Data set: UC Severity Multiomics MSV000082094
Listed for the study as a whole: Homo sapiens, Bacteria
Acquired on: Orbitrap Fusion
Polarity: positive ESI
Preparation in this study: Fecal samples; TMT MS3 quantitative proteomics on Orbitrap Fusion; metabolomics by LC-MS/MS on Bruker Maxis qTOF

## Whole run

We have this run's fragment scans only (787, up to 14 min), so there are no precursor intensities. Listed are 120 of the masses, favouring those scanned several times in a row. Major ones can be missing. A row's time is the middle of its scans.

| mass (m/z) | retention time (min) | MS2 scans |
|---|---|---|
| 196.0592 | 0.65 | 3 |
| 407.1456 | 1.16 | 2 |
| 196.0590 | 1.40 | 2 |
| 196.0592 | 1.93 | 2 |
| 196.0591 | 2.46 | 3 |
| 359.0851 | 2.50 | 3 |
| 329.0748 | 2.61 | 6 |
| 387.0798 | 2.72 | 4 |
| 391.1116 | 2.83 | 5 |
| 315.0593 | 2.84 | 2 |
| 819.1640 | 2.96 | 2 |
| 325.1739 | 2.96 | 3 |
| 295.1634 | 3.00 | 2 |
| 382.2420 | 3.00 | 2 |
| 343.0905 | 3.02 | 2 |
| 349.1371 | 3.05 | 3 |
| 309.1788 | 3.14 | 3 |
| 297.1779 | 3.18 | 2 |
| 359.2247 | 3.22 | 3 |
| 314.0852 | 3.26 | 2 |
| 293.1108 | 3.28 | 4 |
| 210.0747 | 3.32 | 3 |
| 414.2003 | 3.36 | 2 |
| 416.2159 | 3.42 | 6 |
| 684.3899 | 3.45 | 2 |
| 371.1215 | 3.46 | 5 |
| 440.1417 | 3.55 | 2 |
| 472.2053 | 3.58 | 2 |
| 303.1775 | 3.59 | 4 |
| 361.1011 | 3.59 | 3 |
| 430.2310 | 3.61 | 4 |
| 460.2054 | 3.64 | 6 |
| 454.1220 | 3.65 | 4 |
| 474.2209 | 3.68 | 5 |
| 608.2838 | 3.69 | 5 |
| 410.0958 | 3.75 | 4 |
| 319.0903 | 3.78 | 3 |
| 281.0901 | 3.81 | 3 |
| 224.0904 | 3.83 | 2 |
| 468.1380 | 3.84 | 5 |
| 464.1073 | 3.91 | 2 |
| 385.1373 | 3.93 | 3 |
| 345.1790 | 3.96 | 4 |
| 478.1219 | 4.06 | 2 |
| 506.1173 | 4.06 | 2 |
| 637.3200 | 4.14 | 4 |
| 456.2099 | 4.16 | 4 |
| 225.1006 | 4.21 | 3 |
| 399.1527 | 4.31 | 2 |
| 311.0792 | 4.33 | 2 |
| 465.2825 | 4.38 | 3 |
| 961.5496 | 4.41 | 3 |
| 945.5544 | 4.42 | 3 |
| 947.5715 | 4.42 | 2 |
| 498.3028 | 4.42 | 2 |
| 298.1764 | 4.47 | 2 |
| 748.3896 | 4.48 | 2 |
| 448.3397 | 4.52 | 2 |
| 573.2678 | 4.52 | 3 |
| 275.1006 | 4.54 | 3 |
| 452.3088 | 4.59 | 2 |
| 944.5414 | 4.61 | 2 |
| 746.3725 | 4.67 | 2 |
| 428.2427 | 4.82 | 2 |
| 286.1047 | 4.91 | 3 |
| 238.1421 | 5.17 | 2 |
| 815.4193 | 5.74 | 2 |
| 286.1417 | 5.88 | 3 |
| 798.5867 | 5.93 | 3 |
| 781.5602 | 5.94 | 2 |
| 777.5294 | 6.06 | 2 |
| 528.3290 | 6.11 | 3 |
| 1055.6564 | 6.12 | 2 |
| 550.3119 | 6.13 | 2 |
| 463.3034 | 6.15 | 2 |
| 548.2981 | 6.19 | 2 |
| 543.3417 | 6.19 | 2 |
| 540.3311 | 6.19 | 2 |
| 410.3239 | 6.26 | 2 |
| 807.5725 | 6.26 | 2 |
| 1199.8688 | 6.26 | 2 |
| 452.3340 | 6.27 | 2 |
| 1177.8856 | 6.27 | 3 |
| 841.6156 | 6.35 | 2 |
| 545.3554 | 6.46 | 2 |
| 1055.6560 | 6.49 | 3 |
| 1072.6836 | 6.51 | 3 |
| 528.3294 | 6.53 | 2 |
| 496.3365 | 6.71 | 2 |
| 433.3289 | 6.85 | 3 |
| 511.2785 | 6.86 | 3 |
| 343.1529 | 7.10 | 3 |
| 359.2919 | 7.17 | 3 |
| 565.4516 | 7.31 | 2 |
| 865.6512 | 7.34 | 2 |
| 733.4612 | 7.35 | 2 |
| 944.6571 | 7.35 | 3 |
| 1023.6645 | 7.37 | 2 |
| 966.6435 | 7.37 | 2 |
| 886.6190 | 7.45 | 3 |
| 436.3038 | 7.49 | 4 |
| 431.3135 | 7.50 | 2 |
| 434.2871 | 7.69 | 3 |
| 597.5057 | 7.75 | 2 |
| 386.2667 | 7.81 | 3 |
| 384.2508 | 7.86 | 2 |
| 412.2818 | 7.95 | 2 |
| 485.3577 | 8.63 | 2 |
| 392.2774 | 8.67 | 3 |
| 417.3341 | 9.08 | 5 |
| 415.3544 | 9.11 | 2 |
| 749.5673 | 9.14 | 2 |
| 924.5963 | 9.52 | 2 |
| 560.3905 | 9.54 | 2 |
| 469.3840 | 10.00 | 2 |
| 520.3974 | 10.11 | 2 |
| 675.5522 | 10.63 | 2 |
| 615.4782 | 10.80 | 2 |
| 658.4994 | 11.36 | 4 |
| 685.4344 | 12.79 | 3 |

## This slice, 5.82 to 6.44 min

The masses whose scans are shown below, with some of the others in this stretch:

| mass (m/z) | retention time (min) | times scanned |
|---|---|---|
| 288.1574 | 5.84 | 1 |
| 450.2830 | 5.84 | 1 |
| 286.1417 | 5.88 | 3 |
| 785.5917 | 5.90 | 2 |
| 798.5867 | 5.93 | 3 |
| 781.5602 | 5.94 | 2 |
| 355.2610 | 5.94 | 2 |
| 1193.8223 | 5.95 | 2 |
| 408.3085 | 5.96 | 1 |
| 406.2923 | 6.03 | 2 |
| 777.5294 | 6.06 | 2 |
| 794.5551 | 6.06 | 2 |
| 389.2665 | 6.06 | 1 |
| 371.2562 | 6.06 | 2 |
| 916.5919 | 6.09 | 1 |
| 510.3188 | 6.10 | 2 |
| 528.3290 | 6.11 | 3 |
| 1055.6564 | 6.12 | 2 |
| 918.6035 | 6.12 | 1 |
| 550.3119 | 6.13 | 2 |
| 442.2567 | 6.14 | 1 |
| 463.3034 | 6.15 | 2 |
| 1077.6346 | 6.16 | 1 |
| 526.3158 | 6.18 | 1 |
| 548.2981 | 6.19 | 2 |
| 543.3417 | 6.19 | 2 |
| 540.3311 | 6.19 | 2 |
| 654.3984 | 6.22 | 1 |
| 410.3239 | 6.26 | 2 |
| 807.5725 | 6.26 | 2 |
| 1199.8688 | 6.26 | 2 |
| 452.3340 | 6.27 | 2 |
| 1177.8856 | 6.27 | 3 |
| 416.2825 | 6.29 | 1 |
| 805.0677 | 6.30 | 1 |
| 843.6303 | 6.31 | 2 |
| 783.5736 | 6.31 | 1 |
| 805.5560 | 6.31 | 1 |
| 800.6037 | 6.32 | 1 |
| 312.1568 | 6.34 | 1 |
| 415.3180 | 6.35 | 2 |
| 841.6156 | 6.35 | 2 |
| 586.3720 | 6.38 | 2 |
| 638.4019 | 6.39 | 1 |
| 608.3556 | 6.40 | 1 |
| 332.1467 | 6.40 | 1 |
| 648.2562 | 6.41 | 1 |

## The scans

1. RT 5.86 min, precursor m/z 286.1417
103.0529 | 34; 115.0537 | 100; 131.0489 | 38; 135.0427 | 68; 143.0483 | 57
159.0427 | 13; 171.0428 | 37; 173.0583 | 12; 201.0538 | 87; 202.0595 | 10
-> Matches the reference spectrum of Piperine. Formula C17H19NO3, ion [M+H]+, structure O=C(C=CC=Cc1ccc2c(c1)OCO2)N1CCCCC1. (Alkaloids and derivatives).
Assigned peaks:
- 115.0537: C9H7+ loss of C8H13NO3
- 131.0489: C9H7O+ loss of C8H13NO2
- 135.0427: C8H7O2+ loss of C9H13NO
- 143.0483: C10H7O+ loss of C7H13NO2
- 159.0427: C10H7O2+ loss of C7H13NO
- 171.0428: C11H7O2+ loss of C6H13NO
- 173.0583: C11H9O2+ (*C=CC=Cc1ccc2c(c1)OCO2)
- 201.0538: C12H9O3+ (*C(=O)C=CC=Cc1ccc2c(c1)OCO2)

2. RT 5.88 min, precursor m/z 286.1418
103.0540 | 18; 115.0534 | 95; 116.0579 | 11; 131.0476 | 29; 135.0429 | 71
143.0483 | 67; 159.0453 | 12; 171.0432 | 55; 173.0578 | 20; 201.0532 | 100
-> Level 2: Piperine | C17H19NO3 | [M+H]+ | O=C(C=CC=Cc1ccc2c(c1)OCO2)N1CCCCC1 Isomers are not excluded. Class: Alkaloids and derivatives.
Assigned peaks:
- 103.0540: C8H7+ loss of C9H13NO3
- 115.0534: C9H7+ loss of C8H13NO3
- 135.0429: C8H7O2+ loss of C9H13NO
- 143.0483: C10H7O+ loss of C7H13NO2
- 171.0432: C11H7O2+ loss of C6H13NO
- 201.0532: C12H9O3+ (*C(=O)C=CC=Cc1ccc2c(c1)OCO2)

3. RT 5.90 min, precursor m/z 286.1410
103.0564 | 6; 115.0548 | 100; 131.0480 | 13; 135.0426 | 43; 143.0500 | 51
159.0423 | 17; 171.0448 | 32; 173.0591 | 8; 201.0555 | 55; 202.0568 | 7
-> Best ion formula, uncertain: C17H20NO3+. This scan alone may not settle the call.

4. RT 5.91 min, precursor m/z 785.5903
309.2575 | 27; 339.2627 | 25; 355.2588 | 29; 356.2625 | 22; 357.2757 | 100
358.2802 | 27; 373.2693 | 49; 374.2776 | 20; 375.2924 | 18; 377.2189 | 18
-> The ion is C48H81O8+. This scan alone may not settle the call.

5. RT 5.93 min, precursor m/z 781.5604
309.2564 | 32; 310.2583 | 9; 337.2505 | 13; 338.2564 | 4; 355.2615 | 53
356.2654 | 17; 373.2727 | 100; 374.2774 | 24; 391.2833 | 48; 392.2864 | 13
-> The ion is C48H77O8+. Likely class: Steroids and steroid derivatives.
Assigned peaks:
- 309.2564: C23H33+
- 337.2505: C24H33O+
- 355.2615: C24H35O2+
- 373.2727: C24H37O3+
- 391.2833: C24H39O4+

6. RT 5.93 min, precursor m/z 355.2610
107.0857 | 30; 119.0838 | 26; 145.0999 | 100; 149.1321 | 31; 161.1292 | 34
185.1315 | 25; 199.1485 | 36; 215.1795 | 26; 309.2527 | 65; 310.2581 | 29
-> The ion is C24H35O2+. May be an in-source fragment.
Assigned peaks:
- 107.0857: C8H11+
- 145.0999: C11H13+
- 149.1321: C11H17+
- 185.1315: C14H17+ loss of C10H18O2
- 199.1485: C15H19+ loss of C9H16O2
- 215.1795: C16H23+ loss of C8H12O2

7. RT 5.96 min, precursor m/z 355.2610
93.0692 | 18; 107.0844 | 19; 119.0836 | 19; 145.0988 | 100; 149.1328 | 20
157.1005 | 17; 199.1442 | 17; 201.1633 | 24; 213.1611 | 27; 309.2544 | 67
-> The ion is C24H35O2+. May be an in-source fragment.

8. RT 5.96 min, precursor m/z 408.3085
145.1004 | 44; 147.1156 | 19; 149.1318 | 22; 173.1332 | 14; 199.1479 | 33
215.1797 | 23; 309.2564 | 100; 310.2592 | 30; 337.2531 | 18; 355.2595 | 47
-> Tentatively 12-Ketolithocholic acid, CC(CCC(=O)O)C1CCC2C3CCC4CC(O)CCC4(C)C3CC(=O)C12C (C24H38O4, [M+NH4]+). Likely class: Steroids and steroid derivatives.
Assigned peaks:
- 145.1004: C11H13+
- 147.1156: C11H15+
- 149.1318: C11H17+
- 199.1479: C15H19+
- 215.1797: C16H23+ loss of C8H19NO4
- 309.2564: C23H33+
Ranked candidates for C24H38O4 [M+NH4]+:
- 12-Ketolithocholic acid, CC(CCC(=O)O)C1CCC2C3CCC4CC(O)CCC4(C)C3CC(=O)C12C (57%)
- 7beta-Hydroxy-12-oxo-5beta-cholan-24-oic Acid, CC(CCC(=O)O)C1CCC2C3C(O)CC4CCCCC4(C)C3CC(=O)C12C (6%)
- 7alpha-hydroxy-3-oxo-5beta-cholan-24-oate, CC(CCC(=O)O)C1CCC2C3C(O)CC4CC(=O)CCC4(C)C3CCC12C (6%)
- other (31%)

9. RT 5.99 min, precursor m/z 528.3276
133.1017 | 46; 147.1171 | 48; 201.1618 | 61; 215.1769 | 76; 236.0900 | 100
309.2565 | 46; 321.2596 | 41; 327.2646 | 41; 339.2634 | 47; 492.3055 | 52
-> Best ion formula, uncertain: C31H46NO6+. This scan alone may not settle the call.

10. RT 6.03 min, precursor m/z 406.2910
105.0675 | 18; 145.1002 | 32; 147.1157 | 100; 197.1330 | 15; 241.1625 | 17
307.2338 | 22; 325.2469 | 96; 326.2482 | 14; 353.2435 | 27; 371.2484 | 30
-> Best ion formula, uncertain: C24H40NO4+. Some main peaks are unassigned, so the spectrum may be mixed.

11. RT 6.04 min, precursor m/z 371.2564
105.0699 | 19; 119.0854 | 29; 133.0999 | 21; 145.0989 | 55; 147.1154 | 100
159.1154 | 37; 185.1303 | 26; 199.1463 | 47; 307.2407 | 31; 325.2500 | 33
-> The ion is C24H35O3+. Likely class: Steroids and steroid derivatives. This scan alone may not settle the call.
Assigned peaks:
- 105.0699: C8H9+
- 119.0854: C9H11+
- 133.0999: C10H13+
- 147.1154: C11H15+
- 159.1154: C12H15+
- 307.2407: C23H31+ loss of CH2O2 + H2O
Ranked candidates for C24H36O4 [M+H-H2O]+:
- 3,12-Diketocholanic acid, CC(CCC(=O)O)C1CCC2C3CCC4CC(=O)CCC4(C)C3CC(=O)C12C (34%)
- other (66%)

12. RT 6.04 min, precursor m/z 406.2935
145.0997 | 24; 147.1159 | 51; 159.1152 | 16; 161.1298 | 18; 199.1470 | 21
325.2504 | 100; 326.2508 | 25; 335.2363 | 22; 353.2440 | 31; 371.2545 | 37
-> The ion is C24H40NO4+. This scan alone may not settle the call.

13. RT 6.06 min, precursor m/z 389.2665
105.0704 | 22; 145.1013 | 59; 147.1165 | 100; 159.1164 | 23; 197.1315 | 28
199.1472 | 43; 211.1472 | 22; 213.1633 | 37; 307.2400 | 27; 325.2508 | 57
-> The ion is C24H37O4+. Likely class: Steroids and steroid derivatives.
Assigned peaks:
- 105.0704: C8H9+
- 145.1013: C11H13+
- 147.1165: C11H15+
- 159.1164: C12H15+
- 197.1315: C15H17+ loss of C9H20O4
- 199.1472: C15H19+ loss of C9H18O4
- 211.1472: C16H19+ loss of C8H18O4
- 213.1633: C16H21+ loss of C8H16O4
- 307.2400: C23H31+
- 325.2508: C23H33O+ loss of CH2O2 + H2O

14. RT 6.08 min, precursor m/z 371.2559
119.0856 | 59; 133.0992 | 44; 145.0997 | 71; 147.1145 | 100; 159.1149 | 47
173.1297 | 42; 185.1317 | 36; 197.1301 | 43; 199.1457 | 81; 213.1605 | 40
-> The ion is C24H35O3+. Some main peaks are unassigned, so the spectrum may be mixed.

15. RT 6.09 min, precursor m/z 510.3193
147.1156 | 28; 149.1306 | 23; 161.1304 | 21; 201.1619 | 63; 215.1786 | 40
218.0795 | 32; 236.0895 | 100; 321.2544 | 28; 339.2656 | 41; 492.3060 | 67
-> No confident match or formula.

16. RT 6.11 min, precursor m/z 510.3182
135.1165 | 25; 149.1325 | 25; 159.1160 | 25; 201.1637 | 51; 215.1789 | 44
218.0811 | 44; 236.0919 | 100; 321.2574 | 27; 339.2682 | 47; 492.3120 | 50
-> Best ion formula, uncertain: C31H44NO5+.
Assigned peaks:
- 135.1165: C10H15+
- 149.1325: C11H17+
- 159.1160: C12H15+
- 201.1637: C15H21+
- 215.1789: C16H23+
- 218.0811: C12H12NO3+
- 236.0919: C12H14NO4+
- 321.2574: C24H33+ loss of C7H11NO5
- 339.2682: C24H35O+ loss of C7H9NO4

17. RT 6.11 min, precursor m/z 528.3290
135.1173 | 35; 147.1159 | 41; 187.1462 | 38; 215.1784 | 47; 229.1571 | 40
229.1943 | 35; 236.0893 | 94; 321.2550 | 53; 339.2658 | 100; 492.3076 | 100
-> C31H46NO6+; most likely C31H45NO6 as [M+H]+. No structure assigned.

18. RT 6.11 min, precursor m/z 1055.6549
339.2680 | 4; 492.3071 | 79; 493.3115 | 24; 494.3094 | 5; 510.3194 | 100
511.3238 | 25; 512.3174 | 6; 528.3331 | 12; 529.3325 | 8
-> The ion is C62H91N2O12+.
Assigned peaks:
- 339.2680: C24H35O+
- 492.3071: C28H44O7+•
- 510.3194: C31H44NO5+

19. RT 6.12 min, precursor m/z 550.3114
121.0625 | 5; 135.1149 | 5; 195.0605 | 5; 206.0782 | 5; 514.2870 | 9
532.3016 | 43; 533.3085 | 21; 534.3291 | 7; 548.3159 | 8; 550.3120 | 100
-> Comes out with scan 17, and the two masses fit one molecule, C31H45NO6, as [M+H]+ there and [M+Na]+ here. That would make the ion C31H45NNaO6+.
Assigned peaks:
- 121.0625: C6H10NaO+
- 206.0782: C9H13NNaO3+
- 532.3016: C31H43NNaO5+ loss of H2O
- 533.3085: C31H44NNaO5+•
- 550.3120: precursor

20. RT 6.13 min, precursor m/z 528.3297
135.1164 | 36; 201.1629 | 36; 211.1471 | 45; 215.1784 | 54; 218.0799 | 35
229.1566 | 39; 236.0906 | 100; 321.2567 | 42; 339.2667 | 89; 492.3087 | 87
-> C31H46NO6+; most likely C31H45NO6 as [M+H]+. No structure assigned. Likely class: Steroids and steroid derivatives.
Assigned peaks:
- 135.1164: C10H15+
- 201.1629: C15H21+
- 211.1471: C16H19+
- 215.1784: C16H23+
- 218.0799: C12H12NO3+
- 236.0906: C12H14NO4+
- 321.2567: C24H33+
- 339.2667: C24H35O+ loss of C7H11NO5
- 492.3087: C31H42NO4+ loss of 2 H2O
Ranked candidates for C31H45NO6 [M+H]+:
- CC(CCC(=O)Nc1ccc(O)c(C(=O)O)c1)C1CCC2C3CCC4CC(O)CCC4(C)C3CC(O)C12C (in silico) (18%)
- CC(CCC(=O)Nc1ccc(O)c(C(=O)O)c1)C1CCC2C3C(O)CC4CC(O)CCC4(C)C3CCC12C (6%)
- other (76%)

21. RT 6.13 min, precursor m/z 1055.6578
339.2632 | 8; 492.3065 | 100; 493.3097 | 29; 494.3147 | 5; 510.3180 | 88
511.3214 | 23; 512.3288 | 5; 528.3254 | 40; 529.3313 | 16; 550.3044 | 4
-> The ion is C56H99N2O12S2+. This scan alone may not settle the call.
Assigned peaks:
- 339.2632: C19H35N2O3+
- 512.3288: C38H42N+

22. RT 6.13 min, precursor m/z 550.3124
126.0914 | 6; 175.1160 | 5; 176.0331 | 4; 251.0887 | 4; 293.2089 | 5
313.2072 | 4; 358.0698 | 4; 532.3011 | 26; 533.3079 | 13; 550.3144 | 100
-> Appears at about the same time as scan 17, and together they fit one molecule, C31H45NO6, as [M+H]+ there and [M+Na]+ here. The ion is then C31H45NNaO6+.
Assigned peaks:
- 126.0914: C7H12NO+
- 176.0331: C9H6NO3+
- 251.0887: C11H16NaO5+
- 293.2089: C16H30NaO3+
- 532.3011: C31H43NNaO5+ loss of H2O
- 533.3079: C31H44NNaO5+•
- 550.3144: precursor

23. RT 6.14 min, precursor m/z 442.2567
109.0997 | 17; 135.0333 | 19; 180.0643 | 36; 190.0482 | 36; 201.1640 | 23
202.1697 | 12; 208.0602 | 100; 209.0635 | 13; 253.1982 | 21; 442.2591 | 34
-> Best ion formula, uncertain: C26H36NO5+. This spectrum alone may not be enough to confirm it.
Assigned peaks:
- 180.0643: C9H10NO3+
- 201.1640: C15H21+
- 208.0602: C10H10NO4+
- 442.2591: precursor

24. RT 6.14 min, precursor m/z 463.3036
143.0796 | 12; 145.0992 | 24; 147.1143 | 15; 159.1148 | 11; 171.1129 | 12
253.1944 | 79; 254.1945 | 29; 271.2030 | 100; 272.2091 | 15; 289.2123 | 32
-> Best ion formula, uncertain: C27H43O6+. This scan alone may not settle the call.

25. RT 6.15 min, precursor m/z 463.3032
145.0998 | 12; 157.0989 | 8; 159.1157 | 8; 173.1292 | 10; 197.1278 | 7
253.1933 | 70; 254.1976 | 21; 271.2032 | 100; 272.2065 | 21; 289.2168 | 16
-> Best ion formula, uncertain: C27H43O6+. This scan alone may not settle the call.

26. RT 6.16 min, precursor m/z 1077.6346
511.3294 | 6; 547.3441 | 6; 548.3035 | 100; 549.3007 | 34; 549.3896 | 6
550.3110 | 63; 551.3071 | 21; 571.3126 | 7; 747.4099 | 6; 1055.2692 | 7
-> Comes out with scan 17, and the two masses fit one molecule, C31H45NO6, as [M+H]+ there and [2M+Na]+ here. The ion is then C62H90N2NaO12+.

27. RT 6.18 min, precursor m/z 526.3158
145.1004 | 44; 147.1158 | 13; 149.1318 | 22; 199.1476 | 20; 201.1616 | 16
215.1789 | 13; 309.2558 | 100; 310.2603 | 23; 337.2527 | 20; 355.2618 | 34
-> Level 4: C28H48NO6S+.
Assigned peaks:
- 145.1004: C11H13+
- 147.1158: C11H15+
- 149.1318: C11H17+
- 199.1476: C15H19+
- 215.1789: C16H23+
- 309.2558: C23H33+
- 355.2618: C24H35O2+

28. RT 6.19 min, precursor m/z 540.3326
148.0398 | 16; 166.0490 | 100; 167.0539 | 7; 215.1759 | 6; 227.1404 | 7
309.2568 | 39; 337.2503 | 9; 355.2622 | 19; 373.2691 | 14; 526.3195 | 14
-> Best ion formula, uncertain: C29H50NO6S+. Likely class: Steroids and steroid derivatives.
Assigned peaks:
- 148.0398: C8H6NO2+
- 166.0490: C8H8NO3+
- 309.2568: C23H33+
- 355.2622: C24H35O2+
- 526.3195: C28H48NO6S+ loss of CH2

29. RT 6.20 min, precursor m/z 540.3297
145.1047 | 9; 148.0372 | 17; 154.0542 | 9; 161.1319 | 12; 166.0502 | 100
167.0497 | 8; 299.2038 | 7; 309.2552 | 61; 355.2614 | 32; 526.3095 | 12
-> By mass alone: 161.1319 C12H17+.

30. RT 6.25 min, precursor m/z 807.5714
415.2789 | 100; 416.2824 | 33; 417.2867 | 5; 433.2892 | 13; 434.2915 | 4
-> The ion is C48H80NaO8+.

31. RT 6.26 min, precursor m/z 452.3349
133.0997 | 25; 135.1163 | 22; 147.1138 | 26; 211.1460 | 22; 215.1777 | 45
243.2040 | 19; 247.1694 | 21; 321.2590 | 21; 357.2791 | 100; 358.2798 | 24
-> The ion is C26H46NO5+. This scan alone may not settle the call.

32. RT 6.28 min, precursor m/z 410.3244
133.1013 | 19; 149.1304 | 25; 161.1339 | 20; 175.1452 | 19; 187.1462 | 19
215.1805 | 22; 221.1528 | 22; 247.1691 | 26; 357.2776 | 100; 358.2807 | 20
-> Likely ChenoDeoxyCholic acid, CC(CCC(=O)O)C1CCC2C3C(O)CC4CC(O)CCC4(C)C3CCC12C or a close isomer (C24H40O4, [M+NH4]+).

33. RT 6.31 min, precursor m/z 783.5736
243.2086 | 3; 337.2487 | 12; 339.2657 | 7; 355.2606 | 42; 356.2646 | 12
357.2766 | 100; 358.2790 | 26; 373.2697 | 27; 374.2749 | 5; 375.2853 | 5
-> Best ion formula, uncertain: C48H79O8+. This scan alone may not settle the call.

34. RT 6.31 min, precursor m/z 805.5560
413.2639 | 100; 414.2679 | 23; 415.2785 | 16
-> Best ion formula, uncertain: C48H78NaO8+. This ion alone may not settle the call.
Assigned peaks:
- 413.2639: C24H38NaO4+

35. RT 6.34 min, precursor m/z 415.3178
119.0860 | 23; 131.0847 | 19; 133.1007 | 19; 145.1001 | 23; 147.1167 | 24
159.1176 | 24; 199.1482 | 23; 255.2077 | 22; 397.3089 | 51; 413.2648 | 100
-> The ion is C27H43O3+. Likely class: Steroids and steroid derivatives.
Assigned peaks:
- 119.0860: C9H11+
- 131.0847: C10H11+
- 133.1007: C10H13+
- 145.1001: C11H13+
- 147.1167: C11H15+
- 199.1482: C15H19+
- 397.3089: C27H41O2+ loss of H2O

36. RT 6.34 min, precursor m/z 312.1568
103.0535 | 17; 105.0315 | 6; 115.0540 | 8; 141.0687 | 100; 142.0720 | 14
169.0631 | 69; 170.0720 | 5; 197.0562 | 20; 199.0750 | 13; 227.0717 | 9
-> The ion is C19H22NO3+. Likely class: Benzodioxoles.
Assigned peaks:
- 103.0535: C8H7+
- 115.0540: C9H7+ loss of C10H15NO3
- 141.0687: C11H9+ loss of C8H13NO3
- 199.0750: C13H11O2+ loss of C6H11NO

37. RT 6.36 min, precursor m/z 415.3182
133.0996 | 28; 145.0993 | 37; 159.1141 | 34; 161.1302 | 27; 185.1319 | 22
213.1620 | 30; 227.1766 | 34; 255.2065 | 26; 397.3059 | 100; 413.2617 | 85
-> Not annotated.

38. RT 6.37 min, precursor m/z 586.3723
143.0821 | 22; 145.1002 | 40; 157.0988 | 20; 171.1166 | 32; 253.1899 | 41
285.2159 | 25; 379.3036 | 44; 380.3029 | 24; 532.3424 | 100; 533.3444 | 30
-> Mass differences fit 3 H2O to 532.3424. By mass alone: 171.1166 C13H15+, 145.1002 C11H13+.

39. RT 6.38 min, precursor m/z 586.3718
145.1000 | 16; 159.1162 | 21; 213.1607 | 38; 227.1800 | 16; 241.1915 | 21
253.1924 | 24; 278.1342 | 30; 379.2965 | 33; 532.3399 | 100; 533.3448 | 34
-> By mass alone: 159.1162 C12H15+.

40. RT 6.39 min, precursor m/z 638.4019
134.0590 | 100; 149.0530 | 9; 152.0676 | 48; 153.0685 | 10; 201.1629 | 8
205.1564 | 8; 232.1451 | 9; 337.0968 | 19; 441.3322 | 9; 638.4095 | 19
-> Best ion formula, uncertain: C38H56NO7+. This scan alone may not settle the call.
Assigned peaks:
- 134.0590: C8H8NO+
- 201.1629: C15H21+
- 638.4095: precursor

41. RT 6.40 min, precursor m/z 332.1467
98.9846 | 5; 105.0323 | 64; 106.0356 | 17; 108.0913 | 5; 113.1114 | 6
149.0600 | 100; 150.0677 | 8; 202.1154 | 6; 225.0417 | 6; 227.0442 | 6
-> Best ion formula, uncertain: C18H22NO5+. This ion alone may not settle the call.
Assigned peaks:
- 105.0323: C7H5O+
- 149.0600: C9H9O2+ loss of C9H13NO3

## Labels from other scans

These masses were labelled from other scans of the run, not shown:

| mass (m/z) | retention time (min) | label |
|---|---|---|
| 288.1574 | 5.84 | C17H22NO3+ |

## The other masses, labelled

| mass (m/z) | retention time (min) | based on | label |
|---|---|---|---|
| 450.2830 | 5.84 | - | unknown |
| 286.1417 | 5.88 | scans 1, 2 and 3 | putatively Piperine, C17H19NO3 [M+H]+ |
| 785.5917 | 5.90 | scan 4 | probably C48H81O8+ |
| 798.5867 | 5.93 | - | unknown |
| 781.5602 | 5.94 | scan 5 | C48H77O8+ |
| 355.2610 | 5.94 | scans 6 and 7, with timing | probably [M+H-2H2O]+ of the molecule that gives 408.3085 (tentatively 12-Ketolithocholic acid) |
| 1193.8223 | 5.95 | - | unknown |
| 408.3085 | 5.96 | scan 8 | tentatively 12-Ketolithocholic acid, C24H38O4 [M+NH4]+ |
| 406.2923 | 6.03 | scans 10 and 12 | tentatively C24H40NO4+ (the spectrum may be mixed) |
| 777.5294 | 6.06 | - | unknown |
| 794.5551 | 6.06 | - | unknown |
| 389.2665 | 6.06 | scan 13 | C24H37O4+ |
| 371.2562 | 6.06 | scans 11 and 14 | probably C24H35O3+ |
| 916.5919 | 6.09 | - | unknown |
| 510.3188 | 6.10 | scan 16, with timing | probably [M+H-H2O]+ of the molecule that gives 528.3290 (C31H45NO6) |
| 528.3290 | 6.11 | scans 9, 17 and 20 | probably C31H45NO6 [M+H]+ |
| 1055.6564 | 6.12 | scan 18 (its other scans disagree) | C62H91N2O12+ |
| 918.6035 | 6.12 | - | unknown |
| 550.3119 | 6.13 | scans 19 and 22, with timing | probably [M+Na]+ of the molecule that gives 528.3290 (C31H45NO6) |
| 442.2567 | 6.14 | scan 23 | tentatively C26H36NO5+ |
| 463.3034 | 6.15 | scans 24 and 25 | tentatively C27H43O6+ |
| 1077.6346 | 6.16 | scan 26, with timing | probably [2M+Na]+ of the molecule that gives 528.3290 (C31H45NO6) |
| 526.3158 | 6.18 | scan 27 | C28H48NO6S+ |
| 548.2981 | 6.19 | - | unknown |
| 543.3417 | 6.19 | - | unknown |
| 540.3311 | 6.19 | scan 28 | tentatively C29H50NO6S+ |
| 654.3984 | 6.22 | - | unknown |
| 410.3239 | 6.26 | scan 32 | likely ChenoDeoxyCholic acid or an isomer, C24H40O4 [M+NH4]+ |
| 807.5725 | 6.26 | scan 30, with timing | probably [2M+Na]+ of the molecule that gives 410.3239 (likely ChenoDeoxyCholic acid or an isomer) |
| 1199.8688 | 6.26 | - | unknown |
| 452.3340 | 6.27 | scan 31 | probably C26H46NO5+ |
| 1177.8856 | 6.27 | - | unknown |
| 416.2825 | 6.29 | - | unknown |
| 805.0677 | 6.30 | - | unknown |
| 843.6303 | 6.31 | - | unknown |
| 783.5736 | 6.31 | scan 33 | tentatively C48H79O8+ |
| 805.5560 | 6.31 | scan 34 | tentatively C48H78NaO8+ |
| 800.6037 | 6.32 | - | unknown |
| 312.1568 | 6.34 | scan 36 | C19H22NO3+ |
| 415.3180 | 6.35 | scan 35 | C27H43O3+ |
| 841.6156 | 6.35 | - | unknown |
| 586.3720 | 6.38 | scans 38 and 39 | unknown |
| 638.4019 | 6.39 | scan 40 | tentatively C38H56NO7+ |
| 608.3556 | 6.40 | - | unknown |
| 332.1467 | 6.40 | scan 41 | tentatively C18H22NO5+ |
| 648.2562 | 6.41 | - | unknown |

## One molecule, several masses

- At 5.96 min, 2 masses probably come from one molecule, tentatively 12-Ketolithocholic acid (C24H38O4): 408.3085 [M+NH4]+ and 355.2610 [M+H-2H2O]+.
- At 6.11 min, 4 masses probably come from one molecule, C31H45NO6: 528.3290 [M+H]+, 550.3119 [M+Na]+, 510.3188 [M+H-H2O]+ and 1077.6346 [2M+Na]+.
- At 6.26 min, 2 masses probably come from one molecule, likely ChenoDeoxyCholic acid or an isomer (C24H40O4): 410.3239 [M+NH4]+ and 807.5725 [2M+Na]+.